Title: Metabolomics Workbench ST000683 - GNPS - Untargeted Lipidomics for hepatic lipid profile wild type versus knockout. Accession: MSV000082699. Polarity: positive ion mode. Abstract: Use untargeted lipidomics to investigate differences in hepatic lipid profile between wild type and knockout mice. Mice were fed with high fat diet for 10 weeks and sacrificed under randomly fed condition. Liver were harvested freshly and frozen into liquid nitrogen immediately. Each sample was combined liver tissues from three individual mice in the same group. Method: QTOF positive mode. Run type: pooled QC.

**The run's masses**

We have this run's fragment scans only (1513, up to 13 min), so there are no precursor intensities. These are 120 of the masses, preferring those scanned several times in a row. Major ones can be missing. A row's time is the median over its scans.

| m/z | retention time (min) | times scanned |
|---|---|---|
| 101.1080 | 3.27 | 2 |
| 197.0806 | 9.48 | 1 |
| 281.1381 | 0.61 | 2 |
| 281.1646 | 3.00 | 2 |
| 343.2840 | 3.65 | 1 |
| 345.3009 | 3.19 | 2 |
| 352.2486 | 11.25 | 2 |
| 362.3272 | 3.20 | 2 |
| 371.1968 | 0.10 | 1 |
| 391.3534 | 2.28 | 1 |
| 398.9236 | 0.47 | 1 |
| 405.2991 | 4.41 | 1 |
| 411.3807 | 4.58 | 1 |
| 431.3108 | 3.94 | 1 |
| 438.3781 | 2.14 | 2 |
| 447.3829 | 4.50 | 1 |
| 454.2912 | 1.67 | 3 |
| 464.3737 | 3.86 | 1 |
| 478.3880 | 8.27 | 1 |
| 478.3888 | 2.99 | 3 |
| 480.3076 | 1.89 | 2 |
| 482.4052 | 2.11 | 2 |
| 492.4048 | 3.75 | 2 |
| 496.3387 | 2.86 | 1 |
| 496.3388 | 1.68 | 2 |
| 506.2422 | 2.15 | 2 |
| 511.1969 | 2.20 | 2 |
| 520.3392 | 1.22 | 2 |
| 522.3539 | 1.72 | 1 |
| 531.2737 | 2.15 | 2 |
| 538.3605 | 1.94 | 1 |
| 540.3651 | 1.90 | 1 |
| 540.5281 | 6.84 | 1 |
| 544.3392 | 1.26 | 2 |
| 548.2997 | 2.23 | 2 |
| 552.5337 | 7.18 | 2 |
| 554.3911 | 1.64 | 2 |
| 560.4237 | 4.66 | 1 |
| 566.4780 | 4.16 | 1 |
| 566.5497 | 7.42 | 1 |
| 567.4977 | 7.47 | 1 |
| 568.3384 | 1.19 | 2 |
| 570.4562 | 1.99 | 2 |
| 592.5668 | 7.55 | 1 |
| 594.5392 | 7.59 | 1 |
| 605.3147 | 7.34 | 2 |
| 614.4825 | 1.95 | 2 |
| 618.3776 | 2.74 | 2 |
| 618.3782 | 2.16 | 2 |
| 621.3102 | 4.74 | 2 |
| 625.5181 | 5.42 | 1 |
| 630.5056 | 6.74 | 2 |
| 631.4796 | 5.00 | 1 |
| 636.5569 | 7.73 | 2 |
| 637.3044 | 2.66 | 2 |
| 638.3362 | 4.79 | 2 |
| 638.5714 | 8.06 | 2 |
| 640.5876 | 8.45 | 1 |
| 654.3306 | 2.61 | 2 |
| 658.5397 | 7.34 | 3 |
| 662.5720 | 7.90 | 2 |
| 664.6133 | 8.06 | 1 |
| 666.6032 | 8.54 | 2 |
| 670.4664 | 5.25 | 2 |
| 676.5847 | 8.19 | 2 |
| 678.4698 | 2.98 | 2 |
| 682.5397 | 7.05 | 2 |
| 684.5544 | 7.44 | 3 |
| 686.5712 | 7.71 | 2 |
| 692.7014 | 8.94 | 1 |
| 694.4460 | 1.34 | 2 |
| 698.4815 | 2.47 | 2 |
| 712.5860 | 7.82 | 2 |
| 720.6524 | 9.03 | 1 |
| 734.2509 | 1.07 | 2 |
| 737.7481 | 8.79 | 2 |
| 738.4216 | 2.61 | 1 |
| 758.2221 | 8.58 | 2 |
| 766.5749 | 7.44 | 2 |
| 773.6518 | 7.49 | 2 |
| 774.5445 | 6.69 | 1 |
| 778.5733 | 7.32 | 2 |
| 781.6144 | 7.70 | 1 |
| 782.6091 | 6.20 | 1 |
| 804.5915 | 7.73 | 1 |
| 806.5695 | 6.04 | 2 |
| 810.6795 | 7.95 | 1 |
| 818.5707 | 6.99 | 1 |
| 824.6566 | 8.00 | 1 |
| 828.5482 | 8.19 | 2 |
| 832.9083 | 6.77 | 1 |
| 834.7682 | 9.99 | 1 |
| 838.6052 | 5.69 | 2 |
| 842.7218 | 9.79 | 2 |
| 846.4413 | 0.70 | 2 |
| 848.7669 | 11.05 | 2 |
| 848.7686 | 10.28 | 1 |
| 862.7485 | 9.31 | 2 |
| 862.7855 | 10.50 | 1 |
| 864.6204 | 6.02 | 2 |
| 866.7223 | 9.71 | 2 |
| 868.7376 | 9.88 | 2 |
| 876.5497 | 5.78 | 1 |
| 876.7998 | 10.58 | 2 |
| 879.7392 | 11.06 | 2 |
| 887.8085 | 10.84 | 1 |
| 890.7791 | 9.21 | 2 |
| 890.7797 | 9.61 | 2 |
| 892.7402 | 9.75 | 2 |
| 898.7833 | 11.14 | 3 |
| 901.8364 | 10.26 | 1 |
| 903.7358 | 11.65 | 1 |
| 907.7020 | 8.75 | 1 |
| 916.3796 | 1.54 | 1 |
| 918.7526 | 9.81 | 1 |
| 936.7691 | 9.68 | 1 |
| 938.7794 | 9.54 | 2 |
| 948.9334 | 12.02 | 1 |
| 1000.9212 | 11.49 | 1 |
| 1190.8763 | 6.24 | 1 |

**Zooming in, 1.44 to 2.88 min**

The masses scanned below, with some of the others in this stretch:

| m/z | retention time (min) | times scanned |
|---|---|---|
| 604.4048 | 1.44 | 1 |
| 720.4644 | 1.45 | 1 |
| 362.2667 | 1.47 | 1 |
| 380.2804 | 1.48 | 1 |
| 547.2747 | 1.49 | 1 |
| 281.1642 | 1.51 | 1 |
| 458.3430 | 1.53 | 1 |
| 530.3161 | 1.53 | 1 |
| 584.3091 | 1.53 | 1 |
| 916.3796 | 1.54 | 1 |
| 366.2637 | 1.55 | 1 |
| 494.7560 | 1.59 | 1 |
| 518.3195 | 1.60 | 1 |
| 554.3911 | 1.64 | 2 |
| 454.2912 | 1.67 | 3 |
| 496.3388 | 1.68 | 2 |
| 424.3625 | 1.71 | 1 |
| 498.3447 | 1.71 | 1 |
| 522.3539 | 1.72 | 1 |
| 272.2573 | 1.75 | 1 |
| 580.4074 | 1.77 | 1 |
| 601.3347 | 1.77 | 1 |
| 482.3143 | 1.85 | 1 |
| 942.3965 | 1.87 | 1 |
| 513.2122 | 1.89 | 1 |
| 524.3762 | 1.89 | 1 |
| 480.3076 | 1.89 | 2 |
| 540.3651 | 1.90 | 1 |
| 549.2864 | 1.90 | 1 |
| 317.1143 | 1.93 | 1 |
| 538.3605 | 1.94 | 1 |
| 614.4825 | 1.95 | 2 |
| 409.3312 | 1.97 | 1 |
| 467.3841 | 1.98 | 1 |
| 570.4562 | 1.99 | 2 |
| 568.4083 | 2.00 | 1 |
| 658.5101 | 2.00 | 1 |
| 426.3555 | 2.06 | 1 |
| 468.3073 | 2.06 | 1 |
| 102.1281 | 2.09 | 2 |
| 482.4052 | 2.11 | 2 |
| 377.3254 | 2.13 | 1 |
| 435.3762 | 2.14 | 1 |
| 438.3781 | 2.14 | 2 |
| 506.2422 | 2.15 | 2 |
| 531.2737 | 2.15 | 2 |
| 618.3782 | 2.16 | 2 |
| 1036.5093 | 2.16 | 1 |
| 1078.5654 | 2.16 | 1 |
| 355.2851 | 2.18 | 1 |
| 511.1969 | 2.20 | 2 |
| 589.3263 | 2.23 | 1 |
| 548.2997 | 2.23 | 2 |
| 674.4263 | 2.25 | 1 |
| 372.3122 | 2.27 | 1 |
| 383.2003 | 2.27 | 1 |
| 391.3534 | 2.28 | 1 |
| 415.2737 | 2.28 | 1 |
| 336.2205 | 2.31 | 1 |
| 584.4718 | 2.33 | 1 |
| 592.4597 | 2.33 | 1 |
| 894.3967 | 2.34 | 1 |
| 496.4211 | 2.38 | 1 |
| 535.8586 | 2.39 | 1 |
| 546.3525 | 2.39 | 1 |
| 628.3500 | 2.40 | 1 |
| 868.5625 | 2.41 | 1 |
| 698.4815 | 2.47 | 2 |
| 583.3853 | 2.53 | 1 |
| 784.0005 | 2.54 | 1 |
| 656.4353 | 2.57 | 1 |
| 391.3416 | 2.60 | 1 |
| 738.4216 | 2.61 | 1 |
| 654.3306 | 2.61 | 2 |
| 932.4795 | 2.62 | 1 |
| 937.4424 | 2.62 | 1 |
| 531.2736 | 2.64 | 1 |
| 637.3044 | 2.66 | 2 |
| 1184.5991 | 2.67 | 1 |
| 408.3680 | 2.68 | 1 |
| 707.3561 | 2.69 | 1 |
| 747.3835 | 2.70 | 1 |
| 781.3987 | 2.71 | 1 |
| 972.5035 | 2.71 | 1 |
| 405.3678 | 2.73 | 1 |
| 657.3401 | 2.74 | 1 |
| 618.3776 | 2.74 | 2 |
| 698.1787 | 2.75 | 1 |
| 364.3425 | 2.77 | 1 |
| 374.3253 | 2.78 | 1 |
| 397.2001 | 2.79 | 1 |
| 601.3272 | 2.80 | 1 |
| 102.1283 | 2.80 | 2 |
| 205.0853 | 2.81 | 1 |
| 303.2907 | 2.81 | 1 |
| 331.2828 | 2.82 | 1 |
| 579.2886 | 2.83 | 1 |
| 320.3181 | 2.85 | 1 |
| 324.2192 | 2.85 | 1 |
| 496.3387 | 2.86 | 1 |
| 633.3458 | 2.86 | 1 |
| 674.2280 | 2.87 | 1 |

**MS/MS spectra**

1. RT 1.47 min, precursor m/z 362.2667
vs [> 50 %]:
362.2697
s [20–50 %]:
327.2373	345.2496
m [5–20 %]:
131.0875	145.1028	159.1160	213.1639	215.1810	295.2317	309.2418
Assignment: Composition C22H36NO3+; not identified further.

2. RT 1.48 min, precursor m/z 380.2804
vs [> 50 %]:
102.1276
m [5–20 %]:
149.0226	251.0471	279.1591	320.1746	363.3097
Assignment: Best ion formula, uncertain: C22H38NO4+. This ion alone may not settle the call. Confidence 0.71.
Assigned peaks: 102.1276 C6H16N+; 149.0226 C8H5O3+; 279.1591 C16H23O4+

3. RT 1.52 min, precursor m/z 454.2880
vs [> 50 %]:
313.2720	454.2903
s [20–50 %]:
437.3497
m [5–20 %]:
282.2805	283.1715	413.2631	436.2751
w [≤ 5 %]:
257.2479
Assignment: Losses from the precursor: C2H8NO4P to 313.2720. Candidate ion formulas, none certain: C21H41N3NaO6+, score 0.09. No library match.

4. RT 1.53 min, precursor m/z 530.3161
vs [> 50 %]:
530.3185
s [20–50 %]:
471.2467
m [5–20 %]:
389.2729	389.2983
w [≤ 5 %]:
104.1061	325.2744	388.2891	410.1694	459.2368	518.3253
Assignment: Losses from the precursor: C3H9N to 471.2467, C2H8NO4P to 389.2983. By mass alone: 104.1061 C5H14NO+. No formula scored well. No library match.

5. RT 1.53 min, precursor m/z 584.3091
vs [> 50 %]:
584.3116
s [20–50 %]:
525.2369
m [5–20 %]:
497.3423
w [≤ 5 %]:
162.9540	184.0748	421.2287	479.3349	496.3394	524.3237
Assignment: Tentatively the lipid LPC 20:3 (C28H52NO7P, [M+K]+). This ion alone may not settle the call. Confidence 0.64.
Assigned peaks: 421.2287 C22H39KO3P+; 497.3423 C28H50O5P+ loss of H2KNO2; 525.2369 C25H43KO7P+ loss of C3H9N; 584.3116 precursor

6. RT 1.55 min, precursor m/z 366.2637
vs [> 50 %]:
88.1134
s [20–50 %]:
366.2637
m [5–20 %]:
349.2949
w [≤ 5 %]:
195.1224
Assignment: By mass alone: 88.1134 C5H14N+. Candidate ion formulas, none certain: C21H36NO4+, score 0.64. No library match.

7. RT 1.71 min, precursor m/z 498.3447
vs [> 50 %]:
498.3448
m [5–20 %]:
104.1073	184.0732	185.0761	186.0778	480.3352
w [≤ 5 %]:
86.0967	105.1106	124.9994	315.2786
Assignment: Best ion formula, uncertain: C24H51NO7P+. The selected precursor is its M+2 isotope peak.

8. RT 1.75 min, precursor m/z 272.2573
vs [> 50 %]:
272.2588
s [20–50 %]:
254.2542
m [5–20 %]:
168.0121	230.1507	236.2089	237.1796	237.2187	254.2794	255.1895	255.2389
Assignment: Best ion formula, uncertain: C16H34NO2+.

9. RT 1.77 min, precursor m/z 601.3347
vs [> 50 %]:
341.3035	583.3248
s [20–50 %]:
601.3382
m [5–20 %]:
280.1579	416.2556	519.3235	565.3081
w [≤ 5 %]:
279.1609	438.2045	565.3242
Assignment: Likely the lipid LPI 18:0 (C27H53O12P, [M+H]+). Confidence 0.79.
Assigned peaks: 279.1609 C16H23O4+; 341.3035 C21H41O3+; 583.3248 C27H52O11P+ loss of H2O; 601.3382 precursor

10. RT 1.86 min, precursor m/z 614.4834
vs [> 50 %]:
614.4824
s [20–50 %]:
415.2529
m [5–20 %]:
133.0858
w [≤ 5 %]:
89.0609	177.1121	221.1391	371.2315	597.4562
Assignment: Ion C31H68NO10+, likely [M+NH4]+ of C31H64O10; structure open. Confidence 0.85.
Possible structures for C31H64O10 [M+NH4]+ (probability): CCCCCCCCCCCCCOCCOCCOCCOCCOCCOCCOCCOCCOCCO: 5%; CCCCCCCC(CCCCC)OCCOCCOCCOCCOCCOCCOCCOCCOCCO: 5%; CCCCCCCCCCCC(C)OCCOCCOCCOCCOCCOCCOCCOCCOCCO (in silico): 3%; other: 87%
Assigned peaks: 89.0609 C4H9O2+; 133.0858 C6H13O3+; 177.1121 C8H17O4+; 221.1391 C10H21O5+; 415.2529 C18H39O10+; 597.4562 C31H65O10+ loss of NH3; 614.4824 precursor

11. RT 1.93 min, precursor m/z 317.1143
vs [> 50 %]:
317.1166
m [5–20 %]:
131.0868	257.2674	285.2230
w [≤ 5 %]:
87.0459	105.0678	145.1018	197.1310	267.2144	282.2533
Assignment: By mass alone: 145.1018 C11H13+, 131.0868 C10H11+. No formula scored well. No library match.

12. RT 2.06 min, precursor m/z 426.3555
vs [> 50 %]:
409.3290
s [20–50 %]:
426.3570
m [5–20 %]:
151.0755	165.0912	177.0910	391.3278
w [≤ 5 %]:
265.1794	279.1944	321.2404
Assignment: Losses from the precursor: NH3 to 409.3290. Candidate ion formulas, none certain: C25H48NO4+, score 0.79. Assuming C25H48NO4+: peaks explained: 409.3290 C25H45O4+, 177.0910 C11H13O2+, 165.0912 C10H13O2+, 151.0755 C9H11O2+. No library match.

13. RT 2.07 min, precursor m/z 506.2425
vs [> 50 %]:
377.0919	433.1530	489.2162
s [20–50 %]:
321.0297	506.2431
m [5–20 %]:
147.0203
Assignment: Ion C23H42NO7P2+, likely [M+NH4]+ of C23H38O7P2; structure open. Confidence 0.81.
Possible structures for C23H38O7P2 [M+NH4]+ (probability): CC(C)(C)c1cc(C(C)(C)C)c(OP2OCC3(CO2)COP(=O)(O)OC3)c(C(C)(C)C)c1 (in silico): 18%; other: 82%
Assigned peaks: 147.0203 C5H8O3P+; 321.0297 C11H15O7P2+; 377.0919 C15H23O7P2+; 433.1530 C19H31O7P2+ loss of C4H11N; 489.2162 C23H39O7P2+ loss of NH3; 506.2431 precursor

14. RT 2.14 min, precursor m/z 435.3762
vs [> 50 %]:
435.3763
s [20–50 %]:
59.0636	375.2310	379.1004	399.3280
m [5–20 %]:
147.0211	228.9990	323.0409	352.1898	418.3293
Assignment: Best ion formula, uncertain: C23H51N2O5+. This ion alone may not settle the call.

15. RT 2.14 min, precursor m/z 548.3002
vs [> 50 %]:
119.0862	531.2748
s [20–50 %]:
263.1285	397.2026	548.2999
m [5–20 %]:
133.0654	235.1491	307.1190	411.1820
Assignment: Ion C33H42NO6+, likely [M+NH4]+ of C33H38O6; structure open. Confidence 0.90.
Assigned peaks: 119.0862 C9H11+; 133.0654 C9H9O+; 235.1491 C18H19+; 263.1285 C15H19O4+; 307.1190 C16H19O6+; 397.2026 C24H29O5+; 411.1820 C24H27O6+; 531.2748 C33H39O6+ loss of NH3; 548.2999 precursor

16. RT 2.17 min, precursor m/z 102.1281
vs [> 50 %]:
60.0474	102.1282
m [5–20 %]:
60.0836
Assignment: Best ion formula, uncertain: C6H16N+.

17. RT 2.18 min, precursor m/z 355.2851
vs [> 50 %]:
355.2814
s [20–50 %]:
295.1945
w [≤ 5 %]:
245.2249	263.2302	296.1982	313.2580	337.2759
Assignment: Best ion formula, uncertain: C21H39O4+. The call may need more than this one scan.

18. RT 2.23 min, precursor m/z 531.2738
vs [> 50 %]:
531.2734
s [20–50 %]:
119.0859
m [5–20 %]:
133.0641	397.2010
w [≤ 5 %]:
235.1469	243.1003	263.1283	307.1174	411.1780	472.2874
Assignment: Appears at about the same time as scan 15, and together they fit one molecule, C33H38O6, as [M+NH4]+ there and [M+H]+ here. The ion is then C33H39O6+.
Assigned peaks: 119.0859 C9H11+; 133.0641 C9H9O+; 235.1469 C18H19+; 243.1003 C15H15O3+; 263.1283 C15H19O4+; 307.1174 C16H19O6+; 397.2010 C24H29O5+; 411.1780 C24H27O6+; 531.2734 precursor

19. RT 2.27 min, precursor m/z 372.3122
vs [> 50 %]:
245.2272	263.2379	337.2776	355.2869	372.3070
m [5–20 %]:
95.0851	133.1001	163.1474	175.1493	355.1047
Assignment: Losses from the precursor: NH3 to 355.2869, H2O + NH3 to 337.2776. No formula scored well. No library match.

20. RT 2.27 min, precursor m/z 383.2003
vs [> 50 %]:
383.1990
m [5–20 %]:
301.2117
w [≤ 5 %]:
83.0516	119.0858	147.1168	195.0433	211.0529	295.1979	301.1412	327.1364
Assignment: Losses from the precursor: C4H8 to 327.1364. By mass alone: 147.1168 C11H15+, 119.0858 C9H11+. No formula scored well. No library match.

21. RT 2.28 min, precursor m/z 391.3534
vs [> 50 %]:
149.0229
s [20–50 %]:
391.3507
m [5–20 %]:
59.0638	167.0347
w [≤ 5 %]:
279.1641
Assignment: Composition C21H47N2O4+; not identified further. This ion alone may not settle the call.

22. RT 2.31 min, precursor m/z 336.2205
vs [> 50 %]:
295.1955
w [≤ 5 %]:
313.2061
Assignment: Candidate ion formulas, none certain: C16H34NO4S+, score 0.45. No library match.

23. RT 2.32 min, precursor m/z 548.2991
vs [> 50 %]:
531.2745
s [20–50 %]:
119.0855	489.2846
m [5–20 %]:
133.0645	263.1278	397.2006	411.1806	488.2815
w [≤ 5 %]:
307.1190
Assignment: Best ion formula, uncertain: C33H42NO6+. This scan alone may not settle the call. Confidence 0.86.
Assigned peaks: 119.0855 C9H11+; 133.0645 C9H9O+; 263.1278 C15H19O4+; 307.1190 C16H19O6+; 397.2006 C24H29O5+; 411.1806 C24H27O6+; 488.2815 C31H38NO4+ loss of C2H4O2; 531.2745 C33H39O6+ loss of NH3

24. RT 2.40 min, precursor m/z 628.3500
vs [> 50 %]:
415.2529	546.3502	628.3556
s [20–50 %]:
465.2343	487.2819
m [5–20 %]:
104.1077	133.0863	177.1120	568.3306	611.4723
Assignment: Losses from the precursor: C2H4O2 to 568.3306. By mass alone: 104.1077 C5H14NO+. No formula scored well. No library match.

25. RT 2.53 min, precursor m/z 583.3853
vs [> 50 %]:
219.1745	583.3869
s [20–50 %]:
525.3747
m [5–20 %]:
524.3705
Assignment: Best ion formula, uncertain: C33H51N4O5+. Confidence 0.57.
Possible structures for C33H47N3O5 [M+NH4]+ (probability): CC(C)(C)c1cc(Cn2c(=O)[nH]c(=O)n(Cc3cc(C(C)(C)C)c(O)c(C(C)(C)C)c3)c2=O)cc(C(C)(C)C)c1O: 46%; other: 54%
Assigned peaks: 219.1745 C15H23O+; 583.3869 precursor

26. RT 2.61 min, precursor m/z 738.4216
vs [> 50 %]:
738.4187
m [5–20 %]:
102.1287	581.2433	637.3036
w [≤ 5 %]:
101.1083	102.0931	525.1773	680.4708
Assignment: By mass alone: 102.1287 C6H16N+, 101.1083 C5H13N2+. No formula scored well. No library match.

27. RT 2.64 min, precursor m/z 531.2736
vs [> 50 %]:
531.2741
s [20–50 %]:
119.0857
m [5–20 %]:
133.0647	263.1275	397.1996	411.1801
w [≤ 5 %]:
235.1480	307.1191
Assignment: Best ion formula, uncertain: C33H39O6+. This ion alone may not settle the call. Confidence 0.55.
Assigned peaks: 119.0857 C9H11+; 133.0647 C9H9O+; 235.1480 C18H19+; 263.1275 C15H19O4+; 307.1191 C16H19O6+; 397.1996 C24H29O5+; 411.1801 C24H27O6+; 531.2741 precursor

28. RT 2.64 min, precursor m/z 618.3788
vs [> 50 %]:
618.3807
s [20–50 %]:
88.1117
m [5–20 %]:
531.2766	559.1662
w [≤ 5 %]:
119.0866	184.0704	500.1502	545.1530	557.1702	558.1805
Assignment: By mass alone: 119.0866 C9H11+, 88.1117 C5H14N+. No formula scored well. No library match.

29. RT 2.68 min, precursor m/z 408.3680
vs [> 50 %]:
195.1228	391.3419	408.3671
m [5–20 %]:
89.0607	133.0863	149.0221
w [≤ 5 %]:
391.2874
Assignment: Tentatively 2-[2-[2-(2-tetradecoxyethoxy)ethoxy]ethoxy]ethanol, CCCCCCCCCCCCCCOCCOCCOCCOCCO or a related isomer (C22H46O5, [M+NH4]+). Confidence 0.51.
Assigned peaks: 195.1228 C8H19O5+; 391.3419 C22H47O5+ loss of NH3; 408.3671 precursor

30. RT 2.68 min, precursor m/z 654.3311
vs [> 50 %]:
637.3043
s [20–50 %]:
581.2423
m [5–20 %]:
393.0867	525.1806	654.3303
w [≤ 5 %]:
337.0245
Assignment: [M+NH4]+ of C33H50O8P2; best candidate, uncertain: CC(C)(C)c1ccc(OP2(=O)OCC3(CO2)COP(=O)(Oc2ccc(C(C)(C)C)cc2C(C)(C)C)OC3)c(C(C)(C)C)c1. Confidence 0.63.
Possible structures for C33H50O8P2 [M+NH4]+ (probability): CC(C)(C)c1ccc(OP2(=O)OCC3(CO2)COP(=O)(Oc2ccc(C(C)(C)C)cc2C(C)(C)C)OC3)c(C(C)(C)C)c1: 63%; other: 37%
Assigned peaks: 393.0867 C15H23O8P2+; 525.1806 C25H35O8P2+; 581.2423 C29H43O8P2+ loss of C4H11N; 637.3043 C33H51O8P2+ loss of NH3; 654.3303 precursor

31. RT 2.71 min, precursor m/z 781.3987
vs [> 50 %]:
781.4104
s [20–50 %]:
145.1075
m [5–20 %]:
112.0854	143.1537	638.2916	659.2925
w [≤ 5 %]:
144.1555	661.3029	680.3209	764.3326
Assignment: By mass alone: 145.1075 C5H13N4O+, 143.1537 C8H19N2+. No formula scored well. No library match.

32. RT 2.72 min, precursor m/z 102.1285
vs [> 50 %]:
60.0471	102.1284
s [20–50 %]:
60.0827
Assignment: Best ion formula, uncertain: C6H16N+.

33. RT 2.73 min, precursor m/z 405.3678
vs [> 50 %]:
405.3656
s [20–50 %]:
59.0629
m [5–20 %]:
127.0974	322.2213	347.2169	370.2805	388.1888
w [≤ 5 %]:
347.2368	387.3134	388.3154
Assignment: Composition C22H49N2O4+; not identified further. This ion alone may not settle the call.

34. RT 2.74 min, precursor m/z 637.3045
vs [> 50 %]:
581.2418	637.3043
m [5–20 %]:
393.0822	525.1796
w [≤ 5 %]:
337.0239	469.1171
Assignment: Comes out with scan 30, and together they fit one molecule, C33H50O8P2, as [M+NH4]+ there and [M+H]+ here. That would make the ion C33H51O8P2+.
Assigned peaks: 469.1171 C21H27O8P2+; 525.1796 C25H35O8P2+; 581.2418 C29H43O8P2+ loss of C4H8; 637.3043 precursor

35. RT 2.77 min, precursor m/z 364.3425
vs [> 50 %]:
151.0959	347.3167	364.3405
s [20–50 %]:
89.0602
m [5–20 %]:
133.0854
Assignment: [M+NH4]+ of C20H42O4; probably 2-[2-(2-tetradecoxyethoxy)ethoxy]ethanol, CCCCCCCCCCCCCCOCCOCCOCCO or a near isomer. Confidence 0.72.
Assigned peaks: 151.0959 C6H15O4+; 347.3167 C20H43O4+ loss of NH3; 364.3405 precursor

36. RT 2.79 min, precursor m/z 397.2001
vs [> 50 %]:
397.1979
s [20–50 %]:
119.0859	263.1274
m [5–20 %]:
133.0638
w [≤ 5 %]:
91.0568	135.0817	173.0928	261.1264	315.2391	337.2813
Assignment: Composition C24H29O5+; not identified further. Confidence 0.94.
Possible structures for C24H30O6 [M+H-H2O]+ (probability): Dimethyldibenzylidene sorbitol, Cc1ccc(C2OC3COC(c4ccc(C)c(C)c4)OC3C(C(O)CO)O2)cc1C: 21%; Cc1ccc(C)c(C2OC3COC(c4cc(C)ccc4C)OC3C(C(O)CO)O2)c1: 4%; other: 75%
Assigned peaks: 119.0859 C9H11+; 133.0638 C9H9O+; 135.0817 C9H11O+; 261.1264 C19H17O+; 263.1274 C15H19O4+; 397.1979 precursor

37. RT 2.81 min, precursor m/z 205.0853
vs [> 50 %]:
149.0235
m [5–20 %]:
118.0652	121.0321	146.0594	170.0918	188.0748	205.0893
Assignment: Tentatively Monobutyl phthalate, CCCCOC(=O)c1ccccc1C(=O)O or a related isomer (C12H14O4, [M+H-H2O]+). This scan alone may not settle the call. Confidence 0.56.
Possible structures for C12H14O4 [M+H-H2O]+ (probability): Monobutyl phthalate, CCCCOC(=O)c1ccccc1C(=O)O: 41%; other: 59%
Assigned peaks: 149.0235 C8H5O3+ loss of C4H8

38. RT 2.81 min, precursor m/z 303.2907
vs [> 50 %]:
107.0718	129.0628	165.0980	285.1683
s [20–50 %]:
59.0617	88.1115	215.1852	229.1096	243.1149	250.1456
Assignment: By mass alone: 88.1115 C5H14N+, 59.0617 C2H7N2+. No formula scored well. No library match.

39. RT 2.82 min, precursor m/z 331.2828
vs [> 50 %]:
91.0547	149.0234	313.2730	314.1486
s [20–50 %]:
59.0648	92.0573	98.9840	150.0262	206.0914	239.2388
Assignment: Composition C19H39O4+; not identified further.

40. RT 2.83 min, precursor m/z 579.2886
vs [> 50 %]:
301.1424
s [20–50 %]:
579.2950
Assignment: Best ion formula, uncertain: C32H44NaO8+. This scan alone may not settle the call. Confidence 0.77.

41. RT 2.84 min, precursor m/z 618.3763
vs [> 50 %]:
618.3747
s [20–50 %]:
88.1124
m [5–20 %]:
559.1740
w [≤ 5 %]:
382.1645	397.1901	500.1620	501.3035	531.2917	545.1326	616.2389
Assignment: By mass alone: 88.1124 C5H14N+. No formula scored well. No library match.

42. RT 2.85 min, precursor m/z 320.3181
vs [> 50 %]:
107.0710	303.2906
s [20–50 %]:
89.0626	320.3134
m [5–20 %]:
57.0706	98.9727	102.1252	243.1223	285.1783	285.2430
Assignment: Losses from the precursor: NH3 to 303.2906. By mass alone: 107.0710 C4H11O3+, 57.0706 C4H9+. No formula scored well. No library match.

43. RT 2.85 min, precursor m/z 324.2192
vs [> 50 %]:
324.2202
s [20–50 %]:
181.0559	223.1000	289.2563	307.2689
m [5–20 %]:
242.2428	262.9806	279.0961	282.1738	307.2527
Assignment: Losses from the precursor: C3H6 to 282.1738. No formula scored well. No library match.

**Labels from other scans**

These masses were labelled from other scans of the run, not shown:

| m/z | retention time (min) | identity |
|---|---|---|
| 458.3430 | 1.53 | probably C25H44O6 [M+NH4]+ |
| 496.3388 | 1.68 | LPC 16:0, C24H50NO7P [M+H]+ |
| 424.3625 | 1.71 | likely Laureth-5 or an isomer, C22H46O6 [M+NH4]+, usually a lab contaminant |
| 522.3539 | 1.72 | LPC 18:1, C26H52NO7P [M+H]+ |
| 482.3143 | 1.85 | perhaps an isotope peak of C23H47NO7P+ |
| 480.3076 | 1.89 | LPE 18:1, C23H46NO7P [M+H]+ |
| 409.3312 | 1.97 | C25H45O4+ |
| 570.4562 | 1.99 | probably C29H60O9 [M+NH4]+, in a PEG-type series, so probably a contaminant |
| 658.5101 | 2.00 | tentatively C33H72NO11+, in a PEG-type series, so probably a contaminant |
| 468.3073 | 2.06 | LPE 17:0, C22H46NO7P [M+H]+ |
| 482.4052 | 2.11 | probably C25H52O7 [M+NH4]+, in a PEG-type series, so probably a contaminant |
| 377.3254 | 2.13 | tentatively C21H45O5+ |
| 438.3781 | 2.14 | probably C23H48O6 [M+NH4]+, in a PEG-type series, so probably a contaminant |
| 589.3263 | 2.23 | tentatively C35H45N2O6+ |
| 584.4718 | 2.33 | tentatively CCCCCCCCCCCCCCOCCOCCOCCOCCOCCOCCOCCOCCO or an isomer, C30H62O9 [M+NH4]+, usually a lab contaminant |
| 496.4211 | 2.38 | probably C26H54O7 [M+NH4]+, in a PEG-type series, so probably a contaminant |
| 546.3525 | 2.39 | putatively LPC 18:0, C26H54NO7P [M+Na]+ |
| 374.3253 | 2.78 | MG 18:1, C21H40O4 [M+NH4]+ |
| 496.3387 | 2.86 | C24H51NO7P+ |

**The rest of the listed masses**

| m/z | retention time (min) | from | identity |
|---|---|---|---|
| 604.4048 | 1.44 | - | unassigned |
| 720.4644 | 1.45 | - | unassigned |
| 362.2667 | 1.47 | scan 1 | probably C22H36NO3+ |
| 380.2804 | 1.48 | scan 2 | tentatively C22H38NO4+ |
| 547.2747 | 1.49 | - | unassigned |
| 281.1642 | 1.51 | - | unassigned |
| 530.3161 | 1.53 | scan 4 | unassigned |
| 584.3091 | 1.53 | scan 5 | tentatively LPC 20:3, C28H52NO7P [M+K]+ |
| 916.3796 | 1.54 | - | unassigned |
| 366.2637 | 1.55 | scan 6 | unassigned |
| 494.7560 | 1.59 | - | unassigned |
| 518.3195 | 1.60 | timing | probably [M+Na]+ of the molecule that gives 496.3388 (LPC 16:0) |
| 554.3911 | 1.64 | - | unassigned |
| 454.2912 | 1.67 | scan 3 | unassigned |
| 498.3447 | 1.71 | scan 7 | perhaps an isotope peak of C24H51NO7P+ |
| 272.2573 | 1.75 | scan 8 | tentatively C16H34NO2+ |
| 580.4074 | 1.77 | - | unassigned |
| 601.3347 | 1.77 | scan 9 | likely LPI 18:0, C27H53O12P [M+H]+ |
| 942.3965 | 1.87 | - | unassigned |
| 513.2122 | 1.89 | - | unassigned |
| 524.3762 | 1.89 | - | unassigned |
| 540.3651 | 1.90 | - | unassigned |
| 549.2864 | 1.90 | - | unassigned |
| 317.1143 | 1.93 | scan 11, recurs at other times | unassigned (perhaps background, or a peak's tail) |
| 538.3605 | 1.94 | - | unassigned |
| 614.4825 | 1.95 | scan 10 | probably C31H64O10 [M+NH4]+, in a PEG-type series, so probably a contaminant |
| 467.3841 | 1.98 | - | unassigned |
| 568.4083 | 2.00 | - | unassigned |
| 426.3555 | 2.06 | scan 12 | unassigned |
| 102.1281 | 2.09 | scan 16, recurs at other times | tentatively C6H16N+ (perhaps background, or a peak's tail) |
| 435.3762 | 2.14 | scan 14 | tentatively C23H51N2O5+ |
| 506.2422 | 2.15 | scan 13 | probably C23H38O7P2 [M+NH4]+ |
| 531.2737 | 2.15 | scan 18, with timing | probably [M+H]+ of the molecule that gives 548.2997 (C33H38O6) |
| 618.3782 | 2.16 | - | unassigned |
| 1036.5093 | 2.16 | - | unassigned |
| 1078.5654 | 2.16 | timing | probably [2M+NH4]+ of the molecule that gives 548.2997 (C33H38O6) |
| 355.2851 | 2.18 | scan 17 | tentatively C21H39O4+ |
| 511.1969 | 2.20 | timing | probably [M+Na]+ of the molecule that gives 506.2422 (C23H38O7P2) |
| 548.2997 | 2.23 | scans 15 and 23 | probably C33H38O6 [M+NH4]+ |
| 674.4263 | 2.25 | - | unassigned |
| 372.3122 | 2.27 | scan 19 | unassigned |
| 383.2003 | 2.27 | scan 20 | unassigned |
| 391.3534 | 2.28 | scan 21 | probably C21H47N2O4+ |
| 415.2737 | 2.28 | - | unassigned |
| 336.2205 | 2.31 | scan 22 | unassigned |
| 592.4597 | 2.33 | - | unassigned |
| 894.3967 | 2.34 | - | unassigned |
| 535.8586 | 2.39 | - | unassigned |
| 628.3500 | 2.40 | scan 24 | unassigned |
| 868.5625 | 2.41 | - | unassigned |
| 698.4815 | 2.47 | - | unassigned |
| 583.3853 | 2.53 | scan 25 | tentatively C33H51N4O5+ |
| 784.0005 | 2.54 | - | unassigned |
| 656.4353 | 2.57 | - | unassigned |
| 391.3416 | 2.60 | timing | probably [M+H]+ of the molecule that gives 408.3680 (C22H46O5), usually a lab contaminant |
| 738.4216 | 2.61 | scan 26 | unassigned |
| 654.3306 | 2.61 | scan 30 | tentatively CC(C)(C)c1ccc(OP2(=O)OCC3(CO2)COP(=O)(Oc2ccc(C(C)(C)C)cc2C(C)(C)C)OC3)c(C(C)(C)C)c1, C33H50O8P2 [M+NH4]+, usually a lab contaminant |
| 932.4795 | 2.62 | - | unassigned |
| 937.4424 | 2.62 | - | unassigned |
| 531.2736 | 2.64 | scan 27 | tentatively C33H39O6+ |
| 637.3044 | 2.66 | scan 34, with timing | probably [M+H]+ of the molecule that gives 654.3306 (C33H50O8P2), usually a lab contaminant |
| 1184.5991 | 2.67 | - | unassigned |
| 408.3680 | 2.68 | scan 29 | tentatively 2-[2-[2-(2-tetradecoxyethoxy)ethoxy]ethoxy]ethanol or an isomer, C22H46O5 [M+NH4]+, usually a lab contaminant |
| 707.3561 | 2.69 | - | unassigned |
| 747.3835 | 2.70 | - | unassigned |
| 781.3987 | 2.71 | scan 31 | unassigned |
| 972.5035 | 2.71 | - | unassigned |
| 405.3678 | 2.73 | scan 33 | probably C22H49N2O4+ |
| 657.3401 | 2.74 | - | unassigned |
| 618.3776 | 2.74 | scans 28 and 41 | unassigned |
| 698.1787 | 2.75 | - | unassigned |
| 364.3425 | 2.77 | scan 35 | likely 2-[2-(2-tetradecoxyethoxy)ethoxy]ethanol or an isomer, C20H42O4 [M+NH4]+, usually a lab contaminant |
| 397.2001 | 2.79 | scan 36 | C24H29O5+ |
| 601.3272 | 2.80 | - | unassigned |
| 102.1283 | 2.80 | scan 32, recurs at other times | tentatively C6H16N+ (perhaps background, or a peak's tail) |
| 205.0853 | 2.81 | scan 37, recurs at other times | tentatively Monobutyl phthalate or an isomer, C12H14O4 [M+H-H2O]+, usually a lab contaminant (perhaps background, or a peak's tail) |
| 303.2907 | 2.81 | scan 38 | unassigned |
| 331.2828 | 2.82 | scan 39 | probably C19H39O4+ |
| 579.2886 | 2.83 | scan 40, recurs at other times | tentatively C32H44NaO8+ (perhaps background, or a peak's tail) |
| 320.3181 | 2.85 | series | probably an ethoxylated polymer, one of a series 44.026 Da apart in neutral mass |
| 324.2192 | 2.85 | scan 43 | unassigned |
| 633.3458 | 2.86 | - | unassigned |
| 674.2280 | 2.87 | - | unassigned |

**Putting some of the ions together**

- At 1.68 min, 2 masses probably come from one molecule, LPC 16:0 (C24H50NO7P): 496.3388 [M+H]+ and 518.3195 [M+Na]+.
- At 2.15 min, 2 masses probably come from one molecule, C23H38O7P2: 506.2422 [M+NH4]+ and 511.1969 [M+Na]+.
- At 2.23 min, 3 masses probably come from one molecule, C33H38O6: 548.2997 [M+NH4]+, 531.2737 [M+H]+ and 1078.5654 [2M+NH4]+.
- At 2.61 min, 2 masses probably come from one molecule, tentatively CC(C)(C)c1ccc(OP2(=O)OCC3(CO2)COP(=O)(Oc2ccc(C(C)(C)C)cc2C(C)(C)C)OC3)c(C(C)(C)C)c1 (C33H50O8P2), usually a lab contaminant: 654.3306 [M+NH4]+ and 637.3044 [M+H]+.
- At 2.68 min, 2 masses probably come from one molecule, tentatively 2-[2-[2-(2-tetradecoxyethoxy)ethoxy]ethoxy]ethanol or an isomer (C22H46O5), usually a lab contaminant: 408.3680 [M+NH4]+ and 391.3416 [M+H]+.